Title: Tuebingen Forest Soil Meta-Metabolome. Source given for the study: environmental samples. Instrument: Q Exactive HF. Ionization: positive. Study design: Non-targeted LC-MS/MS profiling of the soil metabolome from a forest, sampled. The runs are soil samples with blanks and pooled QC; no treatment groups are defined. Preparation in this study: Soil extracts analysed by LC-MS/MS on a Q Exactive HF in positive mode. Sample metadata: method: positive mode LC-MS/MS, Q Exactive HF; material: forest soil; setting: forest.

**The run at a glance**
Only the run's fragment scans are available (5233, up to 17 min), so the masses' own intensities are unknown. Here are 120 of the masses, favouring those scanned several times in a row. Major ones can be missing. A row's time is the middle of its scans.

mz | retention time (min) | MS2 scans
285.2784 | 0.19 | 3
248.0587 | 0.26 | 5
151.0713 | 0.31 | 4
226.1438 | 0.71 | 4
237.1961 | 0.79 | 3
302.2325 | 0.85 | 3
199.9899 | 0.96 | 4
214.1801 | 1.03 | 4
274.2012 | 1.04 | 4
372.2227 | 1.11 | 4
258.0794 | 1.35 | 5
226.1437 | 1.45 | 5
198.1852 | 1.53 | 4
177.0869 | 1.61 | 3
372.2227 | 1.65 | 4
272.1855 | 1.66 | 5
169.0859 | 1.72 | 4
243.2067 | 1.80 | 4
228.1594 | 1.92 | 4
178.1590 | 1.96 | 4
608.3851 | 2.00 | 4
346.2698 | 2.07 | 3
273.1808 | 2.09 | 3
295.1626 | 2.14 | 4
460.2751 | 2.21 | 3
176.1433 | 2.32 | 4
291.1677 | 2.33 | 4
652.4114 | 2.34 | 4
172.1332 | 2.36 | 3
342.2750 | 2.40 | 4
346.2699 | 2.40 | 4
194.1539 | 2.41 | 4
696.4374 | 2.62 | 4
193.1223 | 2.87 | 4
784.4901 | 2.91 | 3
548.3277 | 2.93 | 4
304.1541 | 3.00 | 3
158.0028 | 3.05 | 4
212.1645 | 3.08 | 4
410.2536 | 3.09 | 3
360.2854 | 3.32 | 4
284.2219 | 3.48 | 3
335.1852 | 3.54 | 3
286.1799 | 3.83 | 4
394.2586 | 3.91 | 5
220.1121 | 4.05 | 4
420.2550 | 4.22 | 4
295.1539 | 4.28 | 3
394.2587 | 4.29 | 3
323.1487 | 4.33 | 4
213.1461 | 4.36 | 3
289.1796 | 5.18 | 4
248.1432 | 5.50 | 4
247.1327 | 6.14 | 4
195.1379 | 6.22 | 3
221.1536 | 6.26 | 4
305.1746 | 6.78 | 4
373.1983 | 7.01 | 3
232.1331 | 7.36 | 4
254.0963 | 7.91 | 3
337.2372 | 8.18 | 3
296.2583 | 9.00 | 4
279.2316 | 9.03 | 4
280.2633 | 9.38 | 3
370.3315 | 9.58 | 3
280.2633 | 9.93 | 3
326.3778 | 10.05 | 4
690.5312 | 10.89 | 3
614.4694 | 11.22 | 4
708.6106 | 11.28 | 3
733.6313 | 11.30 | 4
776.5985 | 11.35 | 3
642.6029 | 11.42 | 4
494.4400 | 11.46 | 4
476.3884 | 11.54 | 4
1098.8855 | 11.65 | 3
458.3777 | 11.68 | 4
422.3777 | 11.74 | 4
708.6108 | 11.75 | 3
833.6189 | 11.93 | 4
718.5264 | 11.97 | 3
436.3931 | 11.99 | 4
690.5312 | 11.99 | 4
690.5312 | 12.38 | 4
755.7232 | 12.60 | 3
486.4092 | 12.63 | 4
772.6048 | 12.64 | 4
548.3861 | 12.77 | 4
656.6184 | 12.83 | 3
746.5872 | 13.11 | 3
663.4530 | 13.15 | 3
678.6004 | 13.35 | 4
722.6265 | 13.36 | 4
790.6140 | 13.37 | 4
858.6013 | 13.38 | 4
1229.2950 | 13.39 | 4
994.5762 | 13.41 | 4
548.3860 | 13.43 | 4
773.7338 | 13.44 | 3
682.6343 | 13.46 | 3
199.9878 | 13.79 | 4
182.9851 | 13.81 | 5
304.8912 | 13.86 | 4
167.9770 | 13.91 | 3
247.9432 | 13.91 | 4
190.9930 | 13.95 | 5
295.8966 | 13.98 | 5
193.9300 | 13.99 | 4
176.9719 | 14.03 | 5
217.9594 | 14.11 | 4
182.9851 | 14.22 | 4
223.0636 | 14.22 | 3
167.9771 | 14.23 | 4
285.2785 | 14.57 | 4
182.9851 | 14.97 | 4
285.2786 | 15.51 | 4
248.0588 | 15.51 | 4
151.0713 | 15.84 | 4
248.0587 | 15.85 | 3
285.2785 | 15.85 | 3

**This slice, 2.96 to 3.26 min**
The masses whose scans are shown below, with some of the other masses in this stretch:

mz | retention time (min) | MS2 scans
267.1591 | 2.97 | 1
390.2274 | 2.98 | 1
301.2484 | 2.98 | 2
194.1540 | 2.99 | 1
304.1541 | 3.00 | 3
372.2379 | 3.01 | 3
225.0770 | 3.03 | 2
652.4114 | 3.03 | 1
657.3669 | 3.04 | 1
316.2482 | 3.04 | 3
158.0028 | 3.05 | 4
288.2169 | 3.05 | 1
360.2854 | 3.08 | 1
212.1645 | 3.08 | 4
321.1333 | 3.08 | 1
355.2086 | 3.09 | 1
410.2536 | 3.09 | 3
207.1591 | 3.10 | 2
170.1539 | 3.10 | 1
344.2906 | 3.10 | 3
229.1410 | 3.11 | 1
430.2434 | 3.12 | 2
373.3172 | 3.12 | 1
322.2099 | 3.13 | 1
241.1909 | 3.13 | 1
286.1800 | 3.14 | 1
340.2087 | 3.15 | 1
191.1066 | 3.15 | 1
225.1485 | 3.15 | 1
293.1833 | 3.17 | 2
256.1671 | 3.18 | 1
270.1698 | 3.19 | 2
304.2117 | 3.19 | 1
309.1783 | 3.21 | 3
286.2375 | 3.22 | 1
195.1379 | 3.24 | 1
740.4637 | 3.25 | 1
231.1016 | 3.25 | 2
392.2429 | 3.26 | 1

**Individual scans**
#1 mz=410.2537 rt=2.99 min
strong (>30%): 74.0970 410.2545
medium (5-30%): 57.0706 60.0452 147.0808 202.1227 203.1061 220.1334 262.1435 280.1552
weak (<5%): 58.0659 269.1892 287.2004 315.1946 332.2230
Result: Ion formula C22H36NO6+; adduct and structure open. (p = 0.99).
Peak assignments: 410.2545 C22H36NO6+ precursor; 332.2230 C20H30NO3+ loss of C2H6O3; 287.2004 C19H27O2+; 280.1552 C15H22NO4+; 262.1435 C15H20NO3+; 220.1334 C13H18NO2+; 203.1061 C13H15O2+; 202.1227 C13H16NO+; 147.0808 C10H11O+; 74.0970 C4H12N+; 60.0452 C2H6NO+; 58.0659 C3H8N+; 57.0706 C4H9+

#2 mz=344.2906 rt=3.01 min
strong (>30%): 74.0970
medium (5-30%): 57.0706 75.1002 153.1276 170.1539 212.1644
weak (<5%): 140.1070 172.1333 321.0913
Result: Tentative formulas, best first: C18H38N3O3+, score 0.58. The first would be C18H37N3O3 as [M+H]+. If C18H38N3O3+: assigned ions: 212.1644 C12H22NO2+, 172.1333 C9H18NO2+, 170.1539 C10H20NO+, 153.1276 C10H17O+, 140.1070 C8H14NO+, 74.0970 C4H12N+, 57.0706 C4H9+.

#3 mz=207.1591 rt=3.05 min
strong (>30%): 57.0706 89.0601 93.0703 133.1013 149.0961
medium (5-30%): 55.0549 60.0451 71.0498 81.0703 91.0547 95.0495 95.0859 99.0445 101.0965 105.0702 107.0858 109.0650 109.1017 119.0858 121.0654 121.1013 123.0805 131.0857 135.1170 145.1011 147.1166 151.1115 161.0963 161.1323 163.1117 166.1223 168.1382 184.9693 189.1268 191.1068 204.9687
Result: Ion formula probably C10H23O4+. (p = 0.87).
Peak assignments: 135.1170 C10H15+; 123.0805 C8H11O+; 119.0858 C9H11+; 109.1017 C8H13+; 109.0650 C7H9O+; 107.0858 C8H11+; 105.0702 C8H9+; 101.0965 C6H13O+; 99.0445 C5H7O2+; 95.0859 C7H11+; 95.0495 C6H7O+; 93.0703 C7H9+; 91.0547 C7H7+; 89.0601 C4H9O2+; 81.0703 C6H9+; 71.0498 C4H7O+; 57.0706 C4H9+; 55.0549 C4H7+
Candidates for C10H22O4 [M+H]+, with the chance of each: 0.34 Triethylene glycol monobutyl ether, CCCCOCCOCCOCCO; 0.03 6-[2-(2-hydroxyethoxy)ethoxy]hexan-1-ol, OCCCCCCOCCOCCO (in silico); 0.63 not listed

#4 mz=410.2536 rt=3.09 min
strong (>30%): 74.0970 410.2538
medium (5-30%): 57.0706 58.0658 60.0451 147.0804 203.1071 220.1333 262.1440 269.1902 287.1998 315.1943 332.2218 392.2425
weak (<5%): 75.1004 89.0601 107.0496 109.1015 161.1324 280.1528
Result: Ion formula C22H36NO6+; adduct and structure open. (p = 0.99).
Peak assignments: 410.2538 C22H36NO6+ precursor; 332.2218 C20H30NO3+ loss of C2H6O3; 269.1902 C19H25O+; 262.1440 C15H20NO3+; 220.1333 C13H18NO2+; 203.1071 C13H15O2+; 161.1324 C12H17+; 147.0804 C10H11O+; 109.1015 C8H13+; 107.0496 C7H7O+; 74.0970 C4H12N+; 60.0451 C2H6NO+; 58.0658 C3H8N+; 57.0706 C4H9+

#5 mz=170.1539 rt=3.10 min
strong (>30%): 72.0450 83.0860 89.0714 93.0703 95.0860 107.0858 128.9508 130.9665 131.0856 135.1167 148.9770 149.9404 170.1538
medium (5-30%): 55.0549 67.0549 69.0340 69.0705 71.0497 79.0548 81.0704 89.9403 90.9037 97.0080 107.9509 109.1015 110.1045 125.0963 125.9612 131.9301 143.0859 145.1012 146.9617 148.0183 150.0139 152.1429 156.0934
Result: Ion formula C10H20NO+; adduct and structure open.

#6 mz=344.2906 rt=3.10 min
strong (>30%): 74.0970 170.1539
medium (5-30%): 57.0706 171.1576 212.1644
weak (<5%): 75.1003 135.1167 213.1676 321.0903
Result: Tentative formulas, best first: C18H38N3O3+, score 0.67. The first would be C18H37N3O3 as [M+H]+. If C18H38N3O3+: assigned product ions: 212.1644 C12H22NO2+, 170.1539 C10H20NO+, 135.1167 C10H15+, 74.0970 C4H12N+, 57.0706 C4H9+.

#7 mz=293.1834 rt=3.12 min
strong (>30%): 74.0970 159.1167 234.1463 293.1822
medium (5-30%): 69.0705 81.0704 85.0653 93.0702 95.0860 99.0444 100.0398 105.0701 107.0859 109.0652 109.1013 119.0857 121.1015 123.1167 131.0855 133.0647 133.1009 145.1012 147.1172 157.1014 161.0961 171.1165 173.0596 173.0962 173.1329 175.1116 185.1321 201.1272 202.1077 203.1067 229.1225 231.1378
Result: Small ions: 123.1167 C9H15+, 109.1013 C8H13+, 109.0652 C7H9O+, 107.0859 C8H11+, 100.0398 C4H6NO2+, 99.0444 C5H7O2+, 95.0860 C7H11+, 93.0702 C7H9+, 85.0653 C5H9O+, 81.0704 C6H9+, 74.0970 C4H12N+, 69.0705 C5H9+.

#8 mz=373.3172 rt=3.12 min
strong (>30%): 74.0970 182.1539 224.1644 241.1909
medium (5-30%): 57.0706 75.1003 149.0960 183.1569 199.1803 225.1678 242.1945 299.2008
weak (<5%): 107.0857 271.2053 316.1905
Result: Tentative formulas, best first: C19H41N4O3+, score 0.36. Small ions: 149.0960 C10H13O+, 74.0970 C4H12N+.

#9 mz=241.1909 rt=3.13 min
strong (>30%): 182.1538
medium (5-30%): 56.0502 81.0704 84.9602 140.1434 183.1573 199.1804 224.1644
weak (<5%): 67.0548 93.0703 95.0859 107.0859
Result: Ion formula probably C13H25N2O2+. (p = 0.77).
Peak assignments: 224.1644 C13H22NO2+ loss of NH3; 199.1804 C11H23N2O+ loss of C2H2O; 182.1538 C11H20NO+ loss of C2H5NO; 140.1434 C9H18N+; 107.0859 C8H11+; 95.0859 C7H11+; 93.0703 C7H9+; 81.0704 C6H9+; 67.0548 C5H7+; 56.0502 C3H6N+

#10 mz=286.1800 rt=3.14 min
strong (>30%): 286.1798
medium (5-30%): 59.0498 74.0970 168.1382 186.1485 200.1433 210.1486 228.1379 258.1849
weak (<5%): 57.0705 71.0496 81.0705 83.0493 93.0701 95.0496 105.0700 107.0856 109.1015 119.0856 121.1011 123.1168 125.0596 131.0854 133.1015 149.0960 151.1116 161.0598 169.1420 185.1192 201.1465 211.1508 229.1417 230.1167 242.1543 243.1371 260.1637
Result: Ion formula C18H24NO2+; adduct and structure open. (p = 0.91).
Peak assignments: 286.1798 C18H24NO2+ precursor; 258.1849 C17H24NO+ loss of CO; 242.1543 C16H20NO+ loss of C2H4O; 228.1379 C15H18NO+ loss of C3H6O; 210.1486 C12H20NO2+ loss of C6H4; 200.1433 C14H18N+ loss of C4H6O2; 186.1485 C10H20NO2+; 168.1382 C10H18NO+; 161.0598 C10H9O2+; 151.1116 C10H15O+; 149.0960 C10H13O+; 125.0596 C7H9O2+; 123.1168 C9H15+; 119.0856 C9H11+; 109.1015 C8H13+; 107.0856 C8H11+; 105.0700 C8H9+; 95.0496 C6H7O+; 93.0701 C7H9+; 83.0493 C5H7O+; 81.0705 C6H9+; 74.0970 C4H12N+; 71.0496 C4H7O+; 59.0498 C3H7O+; 57.0705 C4H9+

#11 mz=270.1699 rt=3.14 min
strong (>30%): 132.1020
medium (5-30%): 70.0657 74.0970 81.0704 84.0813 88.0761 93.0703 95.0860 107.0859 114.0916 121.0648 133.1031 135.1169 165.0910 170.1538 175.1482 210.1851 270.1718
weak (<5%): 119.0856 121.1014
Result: Likely formula C14H23NO4 ([M+H]+, ion C14H24NO4+). (p = 0.83).
Peak assignments: 270.1718 C14H24NO4+ precursor; 175.1482 C13H19+ loss of CH5NO4; 170.1538 C10H20NO+; 165.0910 C10H13O2+; 135.1169 C10H15+; 132.1020 C6H14NO2+; 121.0648 C8H9O+; 119.0856 C9H11+; 114.0916 C6H12NO+; 107.0859 C8H11+; 95.0860 C7H11+; 93.0703 C7H9+; 88.0761 C4H10NO+; 84.0813 C5H10N+; 81.0704 C6H9+; 74.0970 C4H12N+; 70.0657 C4H8N+

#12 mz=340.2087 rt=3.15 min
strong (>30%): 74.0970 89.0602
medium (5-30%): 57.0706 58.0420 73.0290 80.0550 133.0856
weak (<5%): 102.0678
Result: Small ions: 89.0602 C4H9O2+, 74.0970 C4H12N+, 73.0290 C3H5O2+. Possible markers: 89.0602 (polyethylene glycol unit).

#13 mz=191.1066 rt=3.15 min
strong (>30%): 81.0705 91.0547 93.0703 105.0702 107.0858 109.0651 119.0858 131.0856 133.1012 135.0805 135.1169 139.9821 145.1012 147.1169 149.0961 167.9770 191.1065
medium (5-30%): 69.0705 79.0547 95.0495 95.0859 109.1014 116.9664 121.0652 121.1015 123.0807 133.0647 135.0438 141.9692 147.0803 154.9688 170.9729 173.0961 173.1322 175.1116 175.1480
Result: Ion formula C12H15O2+; adduct and structure open. Possibly formed in the source. (p = 1.00).
Peak assignments: 191.1065 C12H15O2+ precursor; 173.0961 C12H13O+ loss of H2O; 149.0961 C10H13O+ loss of C2H2O; 147.0803 C10H11O+ loss of C2H4O; 135.1169 C10H15+ loss of C2O2; 135.0805 C9H11O+ loss of C3H4O; 135.0438 C8H7O2+ loss of C4H8; 133.0647 C9H9O+ loss of C3H6O; 123.0807 C8H11O+ loss of C4H4O; 121.0652 C8H9O+ loss of C4H6O; 119.0858 C9H11+ loss of C3H4O2; 109.1014 C8H13+ loss of C4H2O2; 109.0651 C7H9O+ loss of C5H6O; 107.0858 C8H11+ loss of C4H4O2; 105.0702 C8H9+ loss of C4H6O2; 95.0859 C7H11+ loss of C5H4O2; 95.0495 C6H7O+ loss of C6H8O; 93.0703 C7H9+ loss of C5H6O2; 91.0547 C7H7+; 81.0705 C6H9+; 79.0547 C6H7+; 69.0705 C5H9+

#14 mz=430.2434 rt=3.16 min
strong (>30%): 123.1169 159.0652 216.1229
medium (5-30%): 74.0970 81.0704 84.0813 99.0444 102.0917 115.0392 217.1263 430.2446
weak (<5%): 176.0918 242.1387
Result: Likely COC(=O)CCC(=O)OCCN1C(C)(C)CC(OC(=O)CCC(=O)OC)CC1(C)C (C21H35NO8, [M+H]+). (p = 0.77). Class: Carboxylic acids and derivatives.
Peak assignments: 430.2446 C21H36NO8+ precursor; 242.1387 C12H20NO4+; 216.1229 C10H18NO4+; 176.0918 C7H14NO4+; 159.0652 C7H11O4+ (*CCOC(=O)CCC(=O)OC); 123.1169 C9H15+; 115.0392 C5H7O3+ (*C(=O)CCC(=O)OC); 102.0917 C5H12NO+; 99.0444 C5H7O2+; 84.0813 C5H10N+ tetrahydropyridinium (piperidine type); 81.0704 C6H9+; 74.0970 C4H12N+
Candidates for C21H35NO8 [M+H]+, with the chance of each: 0.77 COC(=O)CCC(=O)OCCN1C(C)(C)CC(OC(=O)CCC(=O)OC)CC1(C)C; 0.23 not listed

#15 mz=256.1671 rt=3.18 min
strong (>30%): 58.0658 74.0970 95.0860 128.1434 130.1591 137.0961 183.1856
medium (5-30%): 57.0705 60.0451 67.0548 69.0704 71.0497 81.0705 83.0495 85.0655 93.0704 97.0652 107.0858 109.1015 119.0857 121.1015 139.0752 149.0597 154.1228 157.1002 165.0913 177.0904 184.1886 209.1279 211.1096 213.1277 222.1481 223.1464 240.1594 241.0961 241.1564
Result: Small ions: 165.0913 C10H13O2+, 154.1228 C9H16NO+, 137.0961 C9H13O+, 130.1591 C8H20N+, 128.1434 C8H18N+, 119.0857 C9H11+, 109.1015 C8H13+, 107.0858 C8H11+, 97.0652 C6H9O+, 95.0860 C7H11+, 93.0704 C7H9+, 83.0495 C5H7O+, 81.0705 C6H9+, 74.0970 C4H12N+, 71.0497 C4H7O+, 69.0704 C5H9+, 67.0548 C5H7+.

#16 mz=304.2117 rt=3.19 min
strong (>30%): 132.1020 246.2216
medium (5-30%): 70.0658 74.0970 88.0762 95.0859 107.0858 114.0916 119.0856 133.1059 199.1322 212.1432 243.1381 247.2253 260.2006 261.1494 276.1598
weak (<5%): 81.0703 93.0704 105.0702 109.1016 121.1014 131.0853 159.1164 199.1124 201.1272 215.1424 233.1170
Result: Ion formula probably C15H30NO5+. (p = 0.63).
Peak assignments: 215.1424 C15H19O+; 201.1272 C14H17O+; 199.1322 C11H19O3+; 132.1020 C6H14NO2+; 119.0856 C9H11+; 114.0916 C6H12NO+; 109.1016 C8H13+; 107.0858 C8H11+; 105.0702 C8H9+; 95.0859 C7H11+; 93.0704 C7H9+; 88.0762 C4H10NO+; 81.0703 C6H9+; 74.0970 C4H12N+; 70.0658 C4H8N+

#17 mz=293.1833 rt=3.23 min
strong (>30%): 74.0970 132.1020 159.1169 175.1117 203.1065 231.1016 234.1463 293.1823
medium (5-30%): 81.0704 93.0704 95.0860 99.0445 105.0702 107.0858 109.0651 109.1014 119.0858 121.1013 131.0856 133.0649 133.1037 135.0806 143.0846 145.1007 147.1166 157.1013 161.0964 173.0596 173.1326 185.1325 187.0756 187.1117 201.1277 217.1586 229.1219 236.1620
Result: Small ions: 132.1020 C6H14NO2+, 109.1014 C8H13+, 109.0651 C7H9O+, 107.0858 C8H11+, 99.0445 C5H7O2+, 95.0860 C7H11+, 93.0704 C7H9+, 81.0704 C6H9+, 74.0970 C4H12N+.

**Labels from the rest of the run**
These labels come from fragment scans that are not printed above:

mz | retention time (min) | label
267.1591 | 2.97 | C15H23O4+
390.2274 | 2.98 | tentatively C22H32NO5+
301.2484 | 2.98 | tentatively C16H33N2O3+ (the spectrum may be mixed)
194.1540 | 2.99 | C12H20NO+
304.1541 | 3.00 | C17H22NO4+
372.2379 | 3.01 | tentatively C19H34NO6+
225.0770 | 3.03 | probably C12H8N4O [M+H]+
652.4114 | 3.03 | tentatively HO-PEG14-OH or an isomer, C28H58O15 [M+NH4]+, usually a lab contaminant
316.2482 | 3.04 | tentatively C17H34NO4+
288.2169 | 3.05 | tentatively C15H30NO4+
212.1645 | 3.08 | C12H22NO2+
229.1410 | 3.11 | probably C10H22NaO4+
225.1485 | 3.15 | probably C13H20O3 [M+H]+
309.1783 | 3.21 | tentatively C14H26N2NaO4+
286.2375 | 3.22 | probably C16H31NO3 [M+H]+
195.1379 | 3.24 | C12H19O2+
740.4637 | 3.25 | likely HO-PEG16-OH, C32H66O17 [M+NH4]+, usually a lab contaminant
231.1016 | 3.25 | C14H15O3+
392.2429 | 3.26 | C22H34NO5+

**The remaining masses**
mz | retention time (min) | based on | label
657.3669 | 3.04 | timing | probably [M+Na]+ of the molecule that gives 652.4114 (tentatively HO-PEG14-OH or an isomer), usually a lab contaminant
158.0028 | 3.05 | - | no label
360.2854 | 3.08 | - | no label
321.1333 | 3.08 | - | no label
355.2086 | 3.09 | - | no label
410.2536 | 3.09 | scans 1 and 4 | C22H36NO6+
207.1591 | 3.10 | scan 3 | tentatively C10H23O4+
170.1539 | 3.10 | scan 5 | probably C10H20NO+
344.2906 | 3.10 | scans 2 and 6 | no label
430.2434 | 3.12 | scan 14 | likely COC(=O)CCC(=O)OCCN1C(C)(C)CC(OC(=O)CCC(=O)OC)CC1(C)C, C21H35NO8 [M+H]+, usually a lab contaminant
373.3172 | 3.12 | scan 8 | no label
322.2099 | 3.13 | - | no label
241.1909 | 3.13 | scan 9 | tentatively C13H25N2O2+
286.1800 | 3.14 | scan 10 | C18H24NO2+
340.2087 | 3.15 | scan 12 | no label
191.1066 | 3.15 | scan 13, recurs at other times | C12H15O2+ (perhaps background, or a peak's tail)
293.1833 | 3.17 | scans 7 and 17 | no label
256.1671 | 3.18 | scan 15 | no label
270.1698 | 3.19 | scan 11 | probably C14H23NO4 [M+H]+
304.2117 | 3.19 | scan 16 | tentatively C15H30NO5+

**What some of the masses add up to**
- At 3.03 min, 2 masses probably come from one molecule, tentatively HO-PEG14-OH or an isomer (C28H58O15), usually a lab contaminant: 652.4114 [M+NH4]+ and 657.3669 [M+Na]+.